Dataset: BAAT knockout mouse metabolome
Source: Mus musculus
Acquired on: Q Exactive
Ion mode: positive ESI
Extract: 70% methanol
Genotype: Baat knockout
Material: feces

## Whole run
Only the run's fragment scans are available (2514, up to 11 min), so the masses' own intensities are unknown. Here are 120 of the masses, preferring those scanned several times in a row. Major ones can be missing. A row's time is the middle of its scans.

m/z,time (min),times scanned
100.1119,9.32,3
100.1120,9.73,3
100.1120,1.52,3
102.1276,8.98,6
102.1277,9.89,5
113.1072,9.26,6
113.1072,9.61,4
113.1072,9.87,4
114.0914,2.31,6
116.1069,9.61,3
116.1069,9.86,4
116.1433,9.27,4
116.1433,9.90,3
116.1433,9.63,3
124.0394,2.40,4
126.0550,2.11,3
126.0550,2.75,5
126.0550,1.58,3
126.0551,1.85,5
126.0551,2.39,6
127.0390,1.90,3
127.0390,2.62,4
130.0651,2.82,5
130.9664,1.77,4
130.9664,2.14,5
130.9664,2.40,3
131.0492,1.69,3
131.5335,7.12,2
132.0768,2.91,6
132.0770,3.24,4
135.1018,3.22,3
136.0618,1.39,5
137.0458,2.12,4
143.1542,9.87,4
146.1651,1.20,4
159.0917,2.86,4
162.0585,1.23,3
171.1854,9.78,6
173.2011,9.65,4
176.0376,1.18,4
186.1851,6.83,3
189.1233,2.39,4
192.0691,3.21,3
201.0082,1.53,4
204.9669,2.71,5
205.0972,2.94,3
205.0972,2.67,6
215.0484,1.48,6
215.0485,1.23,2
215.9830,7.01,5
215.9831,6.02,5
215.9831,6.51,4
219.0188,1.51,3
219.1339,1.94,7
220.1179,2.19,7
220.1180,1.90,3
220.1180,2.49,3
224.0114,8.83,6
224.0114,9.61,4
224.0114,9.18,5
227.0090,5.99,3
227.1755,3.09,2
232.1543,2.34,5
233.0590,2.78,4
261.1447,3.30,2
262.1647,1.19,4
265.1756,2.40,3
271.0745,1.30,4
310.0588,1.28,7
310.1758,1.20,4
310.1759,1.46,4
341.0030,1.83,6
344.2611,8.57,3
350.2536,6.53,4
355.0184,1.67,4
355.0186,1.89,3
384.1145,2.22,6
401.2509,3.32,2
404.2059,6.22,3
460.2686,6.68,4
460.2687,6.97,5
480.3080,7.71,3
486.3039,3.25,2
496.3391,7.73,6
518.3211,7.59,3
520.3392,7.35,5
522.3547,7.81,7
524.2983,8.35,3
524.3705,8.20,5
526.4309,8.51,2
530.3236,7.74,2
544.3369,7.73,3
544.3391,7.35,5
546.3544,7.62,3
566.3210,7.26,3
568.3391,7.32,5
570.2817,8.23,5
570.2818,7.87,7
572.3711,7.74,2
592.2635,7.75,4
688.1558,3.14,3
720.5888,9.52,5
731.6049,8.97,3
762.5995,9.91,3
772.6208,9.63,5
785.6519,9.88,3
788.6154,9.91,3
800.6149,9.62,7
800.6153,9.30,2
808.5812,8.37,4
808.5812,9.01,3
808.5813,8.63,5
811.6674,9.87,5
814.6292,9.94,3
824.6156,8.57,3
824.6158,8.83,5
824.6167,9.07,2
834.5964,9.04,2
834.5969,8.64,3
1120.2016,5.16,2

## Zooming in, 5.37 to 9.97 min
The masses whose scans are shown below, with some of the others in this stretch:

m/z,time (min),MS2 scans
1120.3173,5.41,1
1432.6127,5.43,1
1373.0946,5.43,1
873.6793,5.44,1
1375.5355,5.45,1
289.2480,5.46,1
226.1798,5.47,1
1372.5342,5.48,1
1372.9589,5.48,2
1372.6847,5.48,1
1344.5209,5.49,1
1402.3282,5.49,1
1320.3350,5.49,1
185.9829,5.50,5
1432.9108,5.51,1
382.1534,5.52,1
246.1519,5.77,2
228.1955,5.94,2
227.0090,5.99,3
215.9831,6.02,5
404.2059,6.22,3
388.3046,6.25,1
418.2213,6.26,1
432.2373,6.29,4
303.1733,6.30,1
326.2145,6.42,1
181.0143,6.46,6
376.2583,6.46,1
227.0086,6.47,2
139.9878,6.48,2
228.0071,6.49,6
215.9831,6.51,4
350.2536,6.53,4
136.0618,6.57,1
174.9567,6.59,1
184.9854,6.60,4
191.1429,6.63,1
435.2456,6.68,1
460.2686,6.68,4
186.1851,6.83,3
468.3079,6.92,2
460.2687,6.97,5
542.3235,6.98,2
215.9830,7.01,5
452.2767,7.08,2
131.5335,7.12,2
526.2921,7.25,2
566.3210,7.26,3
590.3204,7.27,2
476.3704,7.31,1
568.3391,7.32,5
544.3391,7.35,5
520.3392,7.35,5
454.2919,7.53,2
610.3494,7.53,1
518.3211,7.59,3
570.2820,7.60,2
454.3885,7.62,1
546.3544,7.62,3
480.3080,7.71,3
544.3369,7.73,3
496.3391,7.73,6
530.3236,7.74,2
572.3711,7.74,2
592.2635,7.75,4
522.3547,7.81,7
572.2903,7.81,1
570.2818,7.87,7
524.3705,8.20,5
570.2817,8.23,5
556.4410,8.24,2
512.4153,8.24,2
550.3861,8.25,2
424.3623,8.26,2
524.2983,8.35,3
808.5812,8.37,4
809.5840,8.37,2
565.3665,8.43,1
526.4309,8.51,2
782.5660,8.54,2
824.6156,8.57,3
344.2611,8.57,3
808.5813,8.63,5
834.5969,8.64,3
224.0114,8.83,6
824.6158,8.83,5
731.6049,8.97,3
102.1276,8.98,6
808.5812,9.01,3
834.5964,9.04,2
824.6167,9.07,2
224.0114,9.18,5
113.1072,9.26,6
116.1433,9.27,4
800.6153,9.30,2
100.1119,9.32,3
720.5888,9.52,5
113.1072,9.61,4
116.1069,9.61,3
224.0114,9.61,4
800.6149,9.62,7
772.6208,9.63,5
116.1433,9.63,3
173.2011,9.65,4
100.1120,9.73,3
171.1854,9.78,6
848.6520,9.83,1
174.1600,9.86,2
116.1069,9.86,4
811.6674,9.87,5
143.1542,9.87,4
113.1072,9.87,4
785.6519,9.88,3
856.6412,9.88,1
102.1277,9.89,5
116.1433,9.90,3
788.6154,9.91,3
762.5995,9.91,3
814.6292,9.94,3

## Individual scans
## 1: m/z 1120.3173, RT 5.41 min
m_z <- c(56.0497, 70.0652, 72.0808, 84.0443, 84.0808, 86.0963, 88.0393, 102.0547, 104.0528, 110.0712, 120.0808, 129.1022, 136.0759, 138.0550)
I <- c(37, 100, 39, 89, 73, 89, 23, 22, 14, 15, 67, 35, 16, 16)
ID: Low-mass fragments fit 138.0550 C7H8NO2+, 136.0759 C8H10NO+, 129.1022 C6H13N2O+, 120.0808 C8H10N+, 110.0712 C5H8N3+, 102.0547 C4H8NO2+, 88.0393 C3H6NO2+, 86.0963 C5H12N+, 84.0808 C5H10N+, 84.0443 C4H6NO+, 72.0808 C4H10N+, 70.0652 C4H8N+, 56.0497 C3H6N+. Commonly read as 136.0759 (tyrosine immonium), 120.0808 (phenylalanine immonium), 110.0712 (histidine immonium), though other structures fit.

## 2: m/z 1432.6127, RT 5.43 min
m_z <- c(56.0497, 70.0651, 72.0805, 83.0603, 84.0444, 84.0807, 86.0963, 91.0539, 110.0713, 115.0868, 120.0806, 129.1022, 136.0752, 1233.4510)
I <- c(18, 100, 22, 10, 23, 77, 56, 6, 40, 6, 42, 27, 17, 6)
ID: Low-mass fragments fit 129.1022 C6H13N2O+, 120.0806 C8H10N+, 115.0868 C5H11N2O+, 110.0713 C5H8N3+, 91.0539 C7H7+, 86.0963 C5H12N+, 84.0807 C5H10N+, 84.0444 C4H6NO+, 83.0603 C4H7N2+, 72.0805 C4H10N+, 70.0651 C4H8N+, 56.0497 C3H6N+. Commonly read as 120.0806 (phenylalanine immonium), 110.0713 (histidine immonium), 86.0963 (leucine or isoleucine immonium), though other structures fit.

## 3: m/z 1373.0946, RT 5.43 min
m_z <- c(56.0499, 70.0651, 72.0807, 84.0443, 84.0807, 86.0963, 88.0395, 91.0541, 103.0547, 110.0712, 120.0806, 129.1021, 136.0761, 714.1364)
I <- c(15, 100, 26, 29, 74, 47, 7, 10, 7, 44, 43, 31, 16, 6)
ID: Low-mass fragments fit 136.0761 C8H10NO+, 129.1021 C6H13N2O+, 120.0806 C8H10N+, 110.0712 C5H8N3+, 103.0547 C8H7+, 91.0541 C7H7+, 88.0395 C3H6NO2+, 86.0963 C5H12N+, 84.0807 C5H10N+, 84.0443 C4H6NO+, 72.0807 C4H10N+, 70.0651 C4H8N+, 56.0499 C3H6N+. Commonly read as 136.0761 (tyrosine immonium), 120.0806 (phenylalanine immonium), 110.0712 (histidine immonium), though other structures fit.

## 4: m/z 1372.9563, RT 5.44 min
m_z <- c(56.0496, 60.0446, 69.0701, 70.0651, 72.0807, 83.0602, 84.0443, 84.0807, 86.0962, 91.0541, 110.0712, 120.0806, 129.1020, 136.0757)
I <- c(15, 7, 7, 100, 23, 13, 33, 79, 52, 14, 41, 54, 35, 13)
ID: Low-mass fragments fit 136.0757 C8H10NO+, 129.1020 C6H13N2O+, 120.0806 C8H10N+, 110.0712 C5H8N3+, 91.0541 C7H7+, 86.0962 C5H12N+, 84.0807 C5H10N+, 84.0443 C4H6NO+, 83.0602 C4H7N2+, 72.0807 C4H10N+, 70.0651 C4H8N+, 69.0701 C5H9+, 60.0446 C2H6NO+, 56.0496 C3H6N+. Commonly read as 120.0806 (phenylalanine immonium), 110.0712 (histidine immonium), 86.0962 (leucine or isoleucine immonium), though other structures fit.

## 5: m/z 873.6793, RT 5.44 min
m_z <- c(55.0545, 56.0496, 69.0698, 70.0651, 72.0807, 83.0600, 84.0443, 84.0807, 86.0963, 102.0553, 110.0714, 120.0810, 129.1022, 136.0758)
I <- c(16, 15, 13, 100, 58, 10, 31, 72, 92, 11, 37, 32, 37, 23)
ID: Low-mass fragments fit 136.0758 C8H10NO+, 129.1022 C6H13N2O+, 120.0810 C8H10N+, 110.0714 C5H8N3+, 102.0553 C4H8NO2+, 86.0963 C5H12N+, 84.0807 C5H10N+, 84.0443 C4H6NO+, 83.0600 C4H7N2+, 72.0807 C4H10N+, 70.0651 C4H8N+, 69.0698 C5H9+, 56.0496 C3H6N+, 55.0545 C4H7+. Commonly read as 136.0758 (tyrosine immonium), 120.0810 (phenylalanine immonium), 110.0714 (histidine immonium), though other structures fit.

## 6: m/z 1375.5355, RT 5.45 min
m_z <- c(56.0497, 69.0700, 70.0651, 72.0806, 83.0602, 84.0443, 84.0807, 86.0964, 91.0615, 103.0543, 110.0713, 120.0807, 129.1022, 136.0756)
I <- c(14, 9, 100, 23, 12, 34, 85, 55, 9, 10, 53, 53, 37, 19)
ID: Low-mass fragments fit 136.0756 C8H10NO+, 129.1022 C6H13N2O+, 120.0807 C8H10N+, 110.0713 C5H8N3+, 103.0543 C8H7+, 86.0964 C5H12N+, 84.0807 C5H10N+, 84.0443 C4H6NO+, 83.0602 C4H7N2+, 72.0806 C4H10N+, 70.0651 C4H8N+, 69.0700 C5H9+, 56.0497 C3H6N+. Commonly read as 136.0756 (tyrosine immonium), 120.0807 (phenylalanine immonium), 110.0713 (histidine immonium), though other structures fit.

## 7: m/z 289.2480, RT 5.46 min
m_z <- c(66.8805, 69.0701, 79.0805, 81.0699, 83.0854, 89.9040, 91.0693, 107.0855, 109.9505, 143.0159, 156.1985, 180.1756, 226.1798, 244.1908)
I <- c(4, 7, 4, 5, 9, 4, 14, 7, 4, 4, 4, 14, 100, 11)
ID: Ion formula probably C15H33N2O3+.
Peaks: 244.1908: C13H26NO3+ (loss of C2H7N) | 226.1798: C13H24NO2+ | 107.0855: C8H11+ | 83.0854: C6H11+ | 81.0699: C6H9+ | 69.0701: C5H9+

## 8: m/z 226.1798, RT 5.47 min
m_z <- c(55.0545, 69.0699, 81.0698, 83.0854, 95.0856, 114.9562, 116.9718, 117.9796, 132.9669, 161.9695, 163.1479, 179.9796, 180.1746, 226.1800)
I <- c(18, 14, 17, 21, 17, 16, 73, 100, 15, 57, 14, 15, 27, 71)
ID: Ion formula probably C13H24NO2+. A better scan would help confirm this. Much of the strong signal is not assigned to this ion.

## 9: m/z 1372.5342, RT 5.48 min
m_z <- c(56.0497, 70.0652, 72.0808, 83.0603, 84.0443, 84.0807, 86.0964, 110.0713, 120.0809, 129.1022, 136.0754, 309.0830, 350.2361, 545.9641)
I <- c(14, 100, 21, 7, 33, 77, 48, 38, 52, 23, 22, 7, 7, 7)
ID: Low-mass fragments fit 136.0754 C8H10NO+, 129.1022 C6H13N2O+, 120.0809 C8H10N+, 110.0713 C5H8N3+, 86.0964 C5H12N+, 84.0807 C5H10N+, 84.0443 C4H6NO+, 83.0603 C4H7N2+, 72.0808 C4H10N+, 70.0652 C4H8N+, 56.0497 C3H6N+. Commonly read as 136.0754 (tyrosine immonium), 120.0809 (phenylalanine immonium), 110.0713 (histidine immonium), though other structures fit.

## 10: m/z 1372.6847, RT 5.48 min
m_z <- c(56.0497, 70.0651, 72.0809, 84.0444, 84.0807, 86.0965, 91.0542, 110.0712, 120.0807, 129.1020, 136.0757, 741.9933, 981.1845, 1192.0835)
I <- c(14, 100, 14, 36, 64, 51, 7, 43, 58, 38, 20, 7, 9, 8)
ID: Low-mass fragments fit 136.0757 C8H10NO+, 129.1020 C6H13N2O+, 120.0807 C8H10N+, 110.0712 C5H8N3+, 91.0542 C7H7+, 86.0965 C5H12N+, 84.0807 C5H10N+, 84.0444 C4H6NO+, 72.0809 C4H10N+, 70.0651 C4H8N+, 56.0497 C3H6N+. Commonly read as 136.0757 (tyrosine immonium), 120.0807 (phenylalanine immonium), 110.0712 (histidine immonium), though other structures fit.

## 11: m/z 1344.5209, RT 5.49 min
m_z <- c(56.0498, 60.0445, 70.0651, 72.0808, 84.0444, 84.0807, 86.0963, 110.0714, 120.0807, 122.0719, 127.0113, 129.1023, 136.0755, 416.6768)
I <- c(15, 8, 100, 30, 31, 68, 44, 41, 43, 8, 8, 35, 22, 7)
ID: Low-mass fragments fit 136.0755 C8H10NO+, 129.1023 C6H13N2O+, 120.0807 C8H10N+, 110.0714 C5H8N3+, 86.0963 C5H12N+, 84.0807 C5H10N+, 84.0444 C4H6NO+, 72.0808 C4H10N+, 70.0651 C4H8N+, 60.0445 C2H6NO+, 56.0498 C3H6N+. Commonly read as 136.0755 (tyrosine immonium), 120.0807 (phenylalanine immonium), 110.0714 (histidine immonium), though other structures fit.

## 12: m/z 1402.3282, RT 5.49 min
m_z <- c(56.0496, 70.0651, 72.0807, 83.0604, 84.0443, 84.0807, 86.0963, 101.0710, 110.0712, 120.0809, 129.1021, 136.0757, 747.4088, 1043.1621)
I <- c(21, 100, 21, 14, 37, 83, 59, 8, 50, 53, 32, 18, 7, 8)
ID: Low-mass fragments fit 136.0757 C8H10NO+, 129.1021 C6H13N2O+, 120.0809 C8H10N+, 110.0712 C5H8N3+, 101.0710 C4H9N2O+, 86.0963 C5H12N+, 84.0807 C5H10N+, 84.0443 C4H6NO+, 83.0604 C4H7N2+, 72.0807 C4H10N+, 70.0651 C4H8N+, 56.0496 C3H6N+. Commonly read as 136.0757 (tyrosine immonium), 120.0809 (phenylalanine immonium), 110.0712 (histidine immonium), though other structures fit.

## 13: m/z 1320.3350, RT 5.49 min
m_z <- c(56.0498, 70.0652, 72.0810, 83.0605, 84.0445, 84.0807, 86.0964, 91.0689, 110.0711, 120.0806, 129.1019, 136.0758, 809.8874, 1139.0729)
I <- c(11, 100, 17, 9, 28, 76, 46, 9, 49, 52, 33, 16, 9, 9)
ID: Low-mass fragments fit 136.0758 C8H10NO+, 129.1019 C6H13N2O+, 120.0806 C8H10N+, 110.0711 C5H8N3+, 86.0964 C5H12N+, 84.0807 C5H10N+, 84.0445 C4H6NO+, 83.0605 C4H7N2+, 72.0810 C4H10N+, 70.0652 C4H8N+, 56.0498 C3H6N+. Commonly read as 136.0758 (tyrosine immonium), 120.0806 (phenylalanine immonium), 110.0711 (histidine immonium), though other structures fit.

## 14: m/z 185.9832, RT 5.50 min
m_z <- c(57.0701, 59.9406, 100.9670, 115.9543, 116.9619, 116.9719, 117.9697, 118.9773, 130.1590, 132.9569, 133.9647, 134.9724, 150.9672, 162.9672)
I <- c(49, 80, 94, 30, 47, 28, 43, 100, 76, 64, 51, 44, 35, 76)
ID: Likely inorganic or metal-containing ion.

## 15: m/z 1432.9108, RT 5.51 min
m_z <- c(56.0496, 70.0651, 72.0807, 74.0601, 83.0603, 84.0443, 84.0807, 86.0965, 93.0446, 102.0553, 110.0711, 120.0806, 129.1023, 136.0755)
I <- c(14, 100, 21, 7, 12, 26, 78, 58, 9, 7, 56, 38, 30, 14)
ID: Ion formula probably C69H122N15O17+. Another ion of the same compound would help confirm this.
Peaks: 136.0755: C8H10NO+ | 129.1023: C6H13N2O+ | 120.0806: C8H10N+ | 110.0711: C5H8N3+ | 102.0553: C4H8NO2+ | 93.0446: C5H5N2+ | 86.0965: C5H12N+ | 84.0807: C5H10N+ | 84.0443: C4H6NO+ | 83.0603: C4H7N2+ | 74.0601: C3H8NO+ | 72.0807: C4H10N+ | 70.0651: C4H8N+ | 56.0496: C3H6N+

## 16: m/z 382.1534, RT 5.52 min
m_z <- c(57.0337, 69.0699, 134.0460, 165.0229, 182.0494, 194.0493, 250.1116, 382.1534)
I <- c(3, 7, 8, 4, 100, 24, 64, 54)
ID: Likely CSc1nc(NCC=C(C)C)c2ncn(C3OC(CO)C(O)C3O)c2n1 (C16H23N5O4S, [M+H]+). Class: Purine nucleosides.
Ranked candidates for C16H23N5O4S [M+H]+: CSc1nc(NCC=C(C)C)c2ncn(C3OC(CO)C(O)C3O)c2n1: 0.78 | something else: 0.22
Peaks: 382.1534: C16H24N5O4S+ (precursor) | 250.1116: C11H16N5S+ | 194.0493: C7H8N5S+ | 182.0494: C6H8N5S+ | 165.0229: C6H5N4S+ | 134.0460: C5H4N5+ | 69.0699: C5H9+

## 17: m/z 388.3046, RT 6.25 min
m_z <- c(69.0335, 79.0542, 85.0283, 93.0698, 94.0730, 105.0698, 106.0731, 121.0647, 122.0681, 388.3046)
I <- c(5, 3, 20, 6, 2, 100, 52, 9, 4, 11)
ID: Ion formula probably C21H42NO5+. A better scan would help confirm this.
Peaks: 388.3046: C21H42NO5+ (precursor) | 121.0647: C8H9O+ | 105.0698: C8H9+ | 93.0698: C7H9+ | 85.0283: C4H5O2+ | 69.0335: C4H5O+

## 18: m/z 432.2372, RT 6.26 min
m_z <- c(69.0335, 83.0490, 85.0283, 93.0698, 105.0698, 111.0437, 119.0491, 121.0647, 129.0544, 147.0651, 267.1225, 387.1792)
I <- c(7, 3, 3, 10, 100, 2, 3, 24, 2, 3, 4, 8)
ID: Ion formula probably C24H34NO6+.
Peaks: 387.1792: C22H27O6+ (loss of C2H7N) | 267.1225: C14H19O5+ | 121.0647: C8H9O+ | 105.0698: C8H9+ | 93.0698: C7H9+ | 69.0335: C4H5O+

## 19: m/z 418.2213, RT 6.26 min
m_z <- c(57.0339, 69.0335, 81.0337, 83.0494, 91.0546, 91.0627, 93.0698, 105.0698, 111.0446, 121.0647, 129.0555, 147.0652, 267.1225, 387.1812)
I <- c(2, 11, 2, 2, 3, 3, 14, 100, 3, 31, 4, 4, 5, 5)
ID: Tentative formulas, best first: C23H32NO6+, score 0.65. Assuming C23H32NO6+: fragments: 387.1812 C22H27O6+, 267.1225 C14H19O5+, 121.0647 C8H9O+, 105.0698 C8H9+, 93.0698 C7H9+, 69.0335 C4H5O+.

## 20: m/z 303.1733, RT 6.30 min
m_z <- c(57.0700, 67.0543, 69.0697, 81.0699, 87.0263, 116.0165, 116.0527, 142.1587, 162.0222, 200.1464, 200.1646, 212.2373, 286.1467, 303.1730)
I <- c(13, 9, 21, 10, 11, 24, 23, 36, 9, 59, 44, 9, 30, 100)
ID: [M+H]+ of C14H26N2O3S; probably 2-[(2-octyl-1,3-thiazolidine-4-carbonyl)amino]acetic acid, CCCCCCCCC1NC(C(=O)NCC(=O)O)CS1 or a near isomer. Class: Carboxylic acids and derivatives.
Peaks: 303.1730: C14H27N2O3S+ (precursor) | 286.1467: C14H24NO3S+ (loss of NH3) | 200.1646: C11H22NO2+ | 200.1464: C11H22NS+ | 162.0222: C5H8NO3S+ | 142.1587: C9H20N+ | 116.0527: C5H10NS+ | 116.0165: C4H6NOS+ | 87.0263: C4H7S+ | 81.0699: C6H9+ | 69.0697: C5H9+ | 67.0543: C5H7+ | 57.0700: C4H9+

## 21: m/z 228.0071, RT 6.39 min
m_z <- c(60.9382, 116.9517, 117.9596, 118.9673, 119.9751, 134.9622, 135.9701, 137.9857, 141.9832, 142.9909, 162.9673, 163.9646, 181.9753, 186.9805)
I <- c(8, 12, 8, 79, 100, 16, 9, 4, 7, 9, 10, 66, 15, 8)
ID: Likely inorganic or metal-containing ion.

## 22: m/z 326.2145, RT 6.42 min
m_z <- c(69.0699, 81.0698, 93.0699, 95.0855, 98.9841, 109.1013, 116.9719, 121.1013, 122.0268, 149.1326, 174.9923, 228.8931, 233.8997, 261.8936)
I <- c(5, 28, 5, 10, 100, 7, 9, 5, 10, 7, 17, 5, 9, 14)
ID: The ion is C18H32NO2S+. Much of the strong signal is not assigned to this ion.

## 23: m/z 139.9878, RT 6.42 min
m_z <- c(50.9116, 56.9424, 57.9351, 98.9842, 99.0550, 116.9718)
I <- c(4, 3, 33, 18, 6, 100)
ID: Likely inorganic or metal-containing ion.

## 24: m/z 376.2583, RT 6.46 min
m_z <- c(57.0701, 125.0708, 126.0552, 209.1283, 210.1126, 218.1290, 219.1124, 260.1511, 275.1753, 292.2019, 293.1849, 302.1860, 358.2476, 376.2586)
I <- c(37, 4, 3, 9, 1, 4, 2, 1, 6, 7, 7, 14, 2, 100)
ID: Likely CC(C)(C)C(=O)Nc1cc(NC(=O)C(C)(C)C)cc(NC(=O)C(C)(C)C)c1 (C21H33N3O3, [M+H]+). Class: Benzene and substituted derivatives.
Ranked candidates for C21H33N3O3 [M+H]+: CC(C)(C)C(=O)Nc1cc(NC(=O)C(C)(C)C)cc(NC(=O)C(C)(C)C)c1: 0.75 | something else: 0.25
Peaks: 376.2586: C21H34N3O3+ (precursor) | 358.2476: C21H32N3O2+ (loss of H2O) | 302.1860: C17H24N3O2+ (loss of C4H10O) | 293.1849: C16H25N2O3+ (loss of C5H9N) | 292.2019: C16H26N3O2+ (loss of C5H8O) | 275.1753: C16H23N2O2+ | 219.1124: C12H15N2O2+ | 218.1290: C12H16N3O+ | 209.1283: C11H17N2O2+ | 126.0552: C6H8NO2+ | 125.0708: C6H9N2O+ | 57.0701: C4H9+

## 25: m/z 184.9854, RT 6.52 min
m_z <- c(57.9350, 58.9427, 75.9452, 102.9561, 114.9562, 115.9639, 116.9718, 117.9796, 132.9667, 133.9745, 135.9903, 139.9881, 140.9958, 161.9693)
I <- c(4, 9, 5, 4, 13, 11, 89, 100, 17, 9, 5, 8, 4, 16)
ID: Likely inorganic or metal-containing ion.

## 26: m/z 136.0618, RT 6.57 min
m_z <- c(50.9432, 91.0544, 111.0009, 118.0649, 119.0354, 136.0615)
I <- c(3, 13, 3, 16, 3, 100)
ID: Ion formula probably C5H6N5+.

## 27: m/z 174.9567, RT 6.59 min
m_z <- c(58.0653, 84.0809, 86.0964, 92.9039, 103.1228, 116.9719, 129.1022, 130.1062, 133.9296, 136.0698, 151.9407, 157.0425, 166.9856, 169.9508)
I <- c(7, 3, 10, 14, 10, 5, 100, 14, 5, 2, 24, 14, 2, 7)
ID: Likely inorganic or metal-containing ion. A better scan would help confirm this.

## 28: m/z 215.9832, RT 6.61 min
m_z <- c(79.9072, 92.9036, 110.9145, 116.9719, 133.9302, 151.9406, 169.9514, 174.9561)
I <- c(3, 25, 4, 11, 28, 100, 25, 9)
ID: Likely inorganic or metal-containing ion.

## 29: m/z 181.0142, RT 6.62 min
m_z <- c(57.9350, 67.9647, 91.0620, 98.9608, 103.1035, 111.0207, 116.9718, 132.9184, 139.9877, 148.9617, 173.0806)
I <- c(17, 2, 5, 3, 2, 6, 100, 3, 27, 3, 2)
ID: Likely inorganic or metal-containing ion.

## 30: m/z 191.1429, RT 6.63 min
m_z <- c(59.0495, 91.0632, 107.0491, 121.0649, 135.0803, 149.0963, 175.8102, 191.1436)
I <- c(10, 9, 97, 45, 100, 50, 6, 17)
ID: The ion is C13H19O+.
Peaks: 191.1436: C13H19O+ (precursor) | 149.0963: C10H13O+ (loss of C3H6) | 135.0803: C9H11O+ (loss of C4H8) | 121.0649: C8H9O+ (loss of C5H10) | 107.0491: C7H7O+ (loss of C6H12) | 59.0495: C3H7O+

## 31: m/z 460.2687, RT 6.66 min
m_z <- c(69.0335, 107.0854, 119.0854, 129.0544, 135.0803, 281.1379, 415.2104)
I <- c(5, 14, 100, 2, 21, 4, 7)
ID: Ion formula probably C26H38NO6+. A better scan would help confirm this.
Peaks: 415.2104: C24H31O6+ (loss of C2H7N) | 135.0803: C9H11O+ | 119.0854: C9H11+ | 107.0854: C8H11+ | 69.0335: C4H5O+

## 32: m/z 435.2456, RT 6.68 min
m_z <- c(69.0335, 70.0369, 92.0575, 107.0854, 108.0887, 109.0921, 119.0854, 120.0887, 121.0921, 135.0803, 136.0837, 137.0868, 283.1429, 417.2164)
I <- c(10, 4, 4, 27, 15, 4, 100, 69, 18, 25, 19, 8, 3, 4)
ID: Low-mass fragments fit 135.0803 C9H11O+, 119.0854 C9H11+, 107.0854 C8H11+, 69.0335 C4H5O+.

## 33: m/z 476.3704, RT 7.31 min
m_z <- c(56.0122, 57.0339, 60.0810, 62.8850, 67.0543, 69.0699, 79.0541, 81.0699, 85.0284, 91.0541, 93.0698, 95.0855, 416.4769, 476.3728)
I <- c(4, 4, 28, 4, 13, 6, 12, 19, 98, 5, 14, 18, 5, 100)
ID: The ion is C29H50NO4+. Class: Fatty Acyls.
Peaks: 476.3728: C29H50NO4+ (precursor) | 95.0855: C7H11+ | 93.0698: C7H9+ | 91.0541: C7H7+ | 85.0284: C4H5O2+ | 81.0699: C6H9+ | 79.0541: C6H7+ | 69.0699: C5H9+ | 67.0543: C5H7+ | 60.0810: C3H10N+ | 57.0339: C3H5O+ | 56.0122: C2H2NO+

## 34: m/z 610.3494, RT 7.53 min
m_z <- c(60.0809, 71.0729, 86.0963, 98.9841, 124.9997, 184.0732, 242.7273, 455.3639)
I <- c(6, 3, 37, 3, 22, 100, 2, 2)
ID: [M+H]+ of PC 24:6, C32H52NO8P (rule-based lipid annotation).
Peaks: 184.0732: C5H15NO4P+ | 124.9997: C2H6O4P+ | 86.0963: C5H12N+ | 60.0809: C3H10N+

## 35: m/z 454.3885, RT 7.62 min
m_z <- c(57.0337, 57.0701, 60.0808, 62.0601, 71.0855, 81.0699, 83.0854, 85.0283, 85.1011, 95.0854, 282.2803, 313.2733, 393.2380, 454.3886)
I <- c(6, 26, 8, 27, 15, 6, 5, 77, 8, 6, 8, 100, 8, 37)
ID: acylcarnitine; CAR 20:1; C27H51NO4; [M+H]+. The chain is known only by its carbons and double bonds.
Peaks: 454.3886: C27H52NO4+ (precursor) | 313.2733: C19H37O3+ | 95.0854: C7H11+ | 85.1011: C6H13+ | 85.0283: C4H5O2+ | 83.0854: C6H11+ | 81.0699: C6H9+ | 71.0855: C5H11+ | 62.0601: C2H8NO+ | 60.0808: C3H10N+ | 57.0701: C4H9+ | 57.0337: C3H5O+

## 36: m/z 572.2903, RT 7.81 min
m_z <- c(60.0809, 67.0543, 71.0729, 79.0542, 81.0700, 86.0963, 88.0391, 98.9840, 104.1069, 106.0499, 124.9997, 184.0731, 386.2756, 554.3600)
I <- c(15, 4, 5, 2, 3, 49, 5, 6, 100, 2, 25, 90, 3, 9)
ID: Low-mass fragments fit 104.1069 C5H14NO+, 88.0391 C3H6NO2+, 86.0963 C5H12N+, 60.0809 C3H10N+. Commonly read as 104.1069 (choline), though other structures fit.

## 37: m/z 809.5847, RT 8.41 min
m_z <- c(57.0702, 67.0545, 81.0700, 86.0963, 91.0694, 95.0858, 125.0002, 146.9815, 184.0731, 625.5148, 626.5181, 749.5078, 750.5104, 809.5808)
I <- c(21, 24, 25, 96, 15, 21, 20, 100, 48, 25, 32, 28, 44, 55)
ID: Tentatively the lipid PC 36:2 (C44H84NO8P, [M+Na]+). What was isolated is the M+1 isotope of that ion.

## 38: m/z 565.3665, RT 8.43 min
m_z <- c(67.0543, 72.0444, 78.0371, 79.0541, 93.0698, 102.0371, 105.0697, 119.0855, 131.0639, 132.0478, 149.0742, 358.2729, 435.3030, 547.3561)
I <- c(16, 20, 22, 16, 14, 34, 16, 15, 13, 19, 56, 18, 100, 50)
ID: Likely formula C31H52N2O5S ([M+H]+, ion C31H53N2O5S+). Class: Fatty Acyls.
Ranked candidates for C31H52N2O5S [M+H]+: CCCCCC=CCC=CCC=CCC=CCCCC(=O)SCCNC(=O)CCNC(=O)C(O)C(C)(C)CO (in silico): 0.15 | something else: 0.85
Peaks: 547.3561: C31H51N2O4S+ (loss of H2O) | 435.3030: C25H43N2O2S+ | 358.2729: C23H36NO2+ | 149.0742: C5H13N2OS+ | 132.0478: C5H10NOS+ | 131.0639: C5H11N2S+ | 119.0855: C9H11+ | 105.0697: C8H9+ | 102.0371: C4H8NS+ | 93.0698: C7H9+ | 79.0541: C6H7+ | 78.0371: C2H8NS+ | 72.0444: C3H6NO+ | 67.0543: C5H7+

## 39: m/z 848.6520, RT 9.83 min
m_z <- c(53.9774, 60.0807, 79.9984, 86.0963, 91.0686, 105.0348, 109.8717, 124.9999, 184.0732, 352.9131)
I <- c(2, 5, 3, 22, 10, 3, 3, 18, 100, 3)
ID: Level 3: PC O-42:6 | C50H90NO7P | [M+H]+.
Peaks: 184.0732: C5H15NO4P+ | 124.9999: C2H6O4P+ | 86.0963: C5H12N+ | 60.0807: C3H10N+

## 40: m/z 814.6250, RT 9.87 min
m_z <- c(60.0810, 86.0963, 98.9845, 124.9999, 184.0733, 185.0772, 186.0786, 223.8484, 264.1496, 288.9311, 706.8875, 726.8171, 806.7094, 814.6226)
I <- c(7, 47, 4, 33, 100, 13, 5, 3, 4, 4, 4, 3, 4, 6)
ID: Low-mass fragments fit 86.0963 C5H12N+, 60.0810 C3H10N+.

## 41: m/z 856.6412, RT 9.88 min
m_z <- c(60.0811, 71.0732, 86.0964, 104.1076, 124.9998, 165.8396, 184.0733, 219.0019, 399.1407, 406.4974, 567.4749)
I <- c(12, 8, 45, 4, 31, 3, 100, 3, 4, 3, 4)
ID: Low-mass fragments fit 86.0964 C5H12N+, 60.0811 C3H10N+.

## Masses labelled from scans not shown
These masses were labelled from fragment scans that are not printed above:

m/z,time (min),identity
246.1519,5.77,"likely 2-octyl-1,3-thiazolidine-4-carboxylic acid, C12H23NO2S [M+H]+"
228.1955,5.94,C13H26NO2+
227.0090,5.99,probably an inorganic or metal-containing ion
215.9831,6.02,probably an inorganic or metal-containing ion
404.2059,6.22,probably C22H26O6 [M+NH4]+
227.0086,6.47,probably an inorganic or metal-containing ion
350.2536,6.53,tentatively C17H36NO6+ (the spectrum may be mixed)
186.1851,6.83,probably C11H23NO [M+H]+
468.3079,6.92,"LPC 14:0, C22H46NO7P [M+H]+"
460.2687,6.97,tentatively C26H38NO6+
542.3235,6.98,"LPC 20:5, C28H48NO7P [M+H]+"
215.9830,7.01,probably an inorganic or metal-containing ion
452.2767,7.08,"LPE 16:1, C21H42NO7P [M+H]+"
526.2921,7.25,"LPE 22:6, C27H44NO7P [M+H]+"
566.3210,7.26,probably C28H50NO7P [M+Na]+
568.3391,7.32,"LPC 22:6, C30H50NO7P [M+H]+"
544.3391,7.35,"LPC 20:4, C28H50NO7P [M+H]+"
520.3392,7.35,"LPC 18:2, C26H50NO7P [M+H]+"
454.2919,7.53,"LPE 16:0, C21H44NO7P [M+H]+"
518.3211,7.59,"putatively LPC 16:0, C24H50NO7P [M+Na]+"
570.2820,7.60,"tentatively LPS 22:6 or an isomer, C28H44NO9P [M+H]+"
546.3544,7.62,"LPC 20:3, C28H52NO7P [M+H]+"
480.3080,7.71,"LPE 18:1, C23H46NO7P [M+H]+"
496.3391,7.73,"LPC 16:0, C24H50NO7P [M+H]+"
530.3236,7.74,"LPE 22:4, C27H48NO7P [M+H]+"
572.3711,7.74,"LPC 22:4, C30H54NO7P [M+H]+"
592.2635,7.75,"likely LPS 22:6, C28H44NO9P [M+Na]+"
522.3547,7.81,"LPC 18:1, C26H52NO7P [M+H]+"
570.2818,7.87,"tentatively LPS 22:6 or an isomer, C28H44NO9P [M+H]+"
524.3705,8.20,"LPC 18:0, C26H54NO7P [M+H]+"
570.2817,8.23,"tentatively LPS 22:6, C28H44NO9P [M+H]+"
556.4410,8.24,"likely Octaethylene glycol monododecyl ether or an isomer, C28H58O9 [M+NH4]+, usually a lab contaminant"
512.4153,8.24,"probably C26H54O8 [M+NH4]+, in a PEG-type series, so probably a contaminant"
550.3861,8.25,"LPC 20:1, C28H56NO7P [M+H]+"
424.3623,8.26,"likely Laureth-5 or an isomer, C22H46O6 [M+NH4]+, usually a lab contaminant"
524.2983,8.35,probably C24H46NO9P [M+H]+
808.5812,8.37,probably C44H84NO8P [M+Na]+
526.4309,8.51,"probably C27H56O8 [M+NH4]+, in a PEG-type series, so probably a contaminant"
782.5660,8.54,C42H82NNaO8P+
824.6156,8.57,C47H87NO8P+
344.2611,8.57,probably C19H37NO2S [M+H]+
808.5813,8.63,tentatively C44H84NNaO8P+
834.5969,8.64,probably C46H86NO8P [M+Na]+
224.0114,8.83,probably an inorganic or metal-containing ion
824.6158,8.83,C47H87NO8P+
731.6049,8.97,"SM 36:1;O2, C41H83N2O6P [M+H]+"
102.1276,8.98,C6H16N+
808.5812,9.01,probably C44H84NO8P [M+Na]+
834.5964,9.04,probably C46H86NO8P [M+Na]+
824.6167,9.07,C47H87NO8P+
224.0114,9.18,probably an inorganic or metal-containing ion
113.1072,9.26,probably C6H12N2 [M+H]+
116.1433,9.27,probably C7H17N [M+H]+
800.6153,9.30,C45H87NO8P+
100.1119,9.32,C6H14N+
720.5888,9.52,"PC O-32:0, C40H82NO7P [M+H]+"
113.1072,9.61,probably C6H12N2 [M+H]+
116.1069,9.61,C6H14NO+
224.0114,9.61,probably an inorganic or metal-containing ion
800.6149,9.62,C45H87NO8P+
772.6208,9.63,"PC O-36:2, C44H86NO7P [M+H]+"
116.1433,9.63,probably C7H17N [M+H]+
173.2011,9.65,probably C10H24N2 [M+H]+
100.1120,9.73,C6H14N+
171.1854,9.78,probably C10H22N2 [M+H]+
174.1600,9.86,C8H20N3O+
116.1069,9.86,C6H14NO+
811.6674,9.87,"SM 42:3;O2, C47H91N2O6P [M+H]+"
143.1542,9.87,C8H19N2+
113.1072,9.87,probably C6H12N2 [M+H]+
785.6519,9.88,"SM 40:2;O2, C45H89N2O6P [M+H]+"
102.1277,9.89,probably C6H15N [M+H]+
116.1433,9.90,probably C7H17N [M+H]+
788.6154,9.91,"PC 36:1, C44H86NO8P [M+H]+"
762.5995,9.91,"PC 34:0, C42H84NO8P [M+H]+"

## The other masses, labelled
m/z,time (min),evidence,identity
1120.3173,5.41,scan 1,unlabelled
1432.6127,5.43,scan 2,unlabelled
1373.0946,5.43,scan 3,unlabelled
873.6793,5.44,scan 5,unlabelled
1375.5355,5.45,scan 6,unlabelled
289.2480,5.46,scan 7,tentatively C15H33N2O3+
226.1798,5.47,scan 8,tentatively C13H24NO2+ (the spectrum may be mixed)
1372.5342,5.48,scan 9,unlabelled
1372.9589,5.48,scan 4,unlabelled
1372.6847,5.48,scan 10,unlabelled
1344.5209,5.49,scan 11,unlabelled
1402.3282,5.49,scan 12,unlabelled
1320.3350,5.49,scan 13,unlabelled
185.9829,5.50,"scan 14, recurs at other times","probably an inorganic or metal-containing ion (perhaps background, or a peak's tail)"
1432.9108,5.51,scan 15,tentatively C69H122N15O17+
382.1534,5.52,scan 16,"likely CSc1nc(NCC=C(C)C)c2ncn(C3OC(CO)C(O)C3O)c2n1, C16H23N5O4S [M+H]+"
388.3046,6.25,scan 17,tentatively C21H42NO5+
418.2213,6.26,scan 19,unlabelled
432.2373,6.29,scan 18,tentatively C24H34NO6+
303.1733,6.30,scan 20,"likely 2-[(2-octyl-1,3-thiazolidine-4-carbonyl)amino]acetic acid or an isomer, C14H26N2O3S [M+H]+"
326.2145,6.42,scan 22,probably C18H32NO2S+ (the spectrum may be mixed)
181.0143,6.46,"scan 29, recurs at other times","probably an inorganic or metal-containing ion (perhaps background, or a peak's tail)"
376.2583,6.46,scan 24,"likely CC(C)(C)C(=O)Nc1cc(NC(=O)C(C)(C)C)cc(NC(=O)C(C)(C)C)c1, C21H33N3O3 [M+H]+, usually a lab contaminant"
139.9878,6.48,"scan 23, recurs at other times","probably an inorganic or metal-containing ion (perhaps background, or a peak's tail)"
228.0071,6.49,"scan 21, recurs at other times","probably an inorganic or metal-containing ion (perhaps background, or a peak's tail)"
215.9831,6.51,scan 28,probably an inorganic or metal-containing ion
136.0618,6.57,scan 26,tentatively C5H6N5+
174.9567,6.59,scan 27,probably an inorganic or metal-containing ion
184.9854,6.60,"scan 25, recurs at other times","probably an inorganic or metal-containing ion (perhaps background, or a peak's tail)"
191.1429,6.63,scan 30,C13H19O+
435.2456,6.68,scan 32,unlabelled
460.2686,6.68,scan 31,tentatively C26H38NO6+
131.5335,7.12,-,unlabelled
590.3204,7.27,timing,probably [M+Na]+ of the molecule that gives 568.3391 (LPC 22:6)
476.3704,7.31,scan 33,C29H50NO4+
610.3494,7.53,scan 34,"PC 24:6, C32H52NO8P [M+H]+"
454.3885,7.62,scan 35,"CAR 20:1, C27H51NO4 [M+H]+"
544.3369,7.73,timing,probably [M+Na]+ of the molecule that gives 522.3547 (LPC 18:1)
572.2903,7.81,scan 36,unlabelled
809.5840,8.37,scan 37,perhaps an isotope peak of C44H84NNaO8P+
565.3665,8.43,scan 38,probably C31H52N2O5S [M+H]+
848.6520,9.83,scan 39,"PC O-42:6, C50H90NO7P [M+H]+"
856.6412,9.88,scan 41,unlabelled
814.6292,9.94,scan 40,unlabelled

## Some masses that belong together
- At 7.32 min, 2 masses probably come from one molecule, LPC 22:6 (C30H50NO7P): 568.3391 [M+H]+ and 590.3204 [M+Na]+.
- At 7.81 min, 2 masses probably come from one molecule, LPC 18:1 (C26H52NO7P): 522.3547 [M+H]+ and 544.3369 [M+Na]+.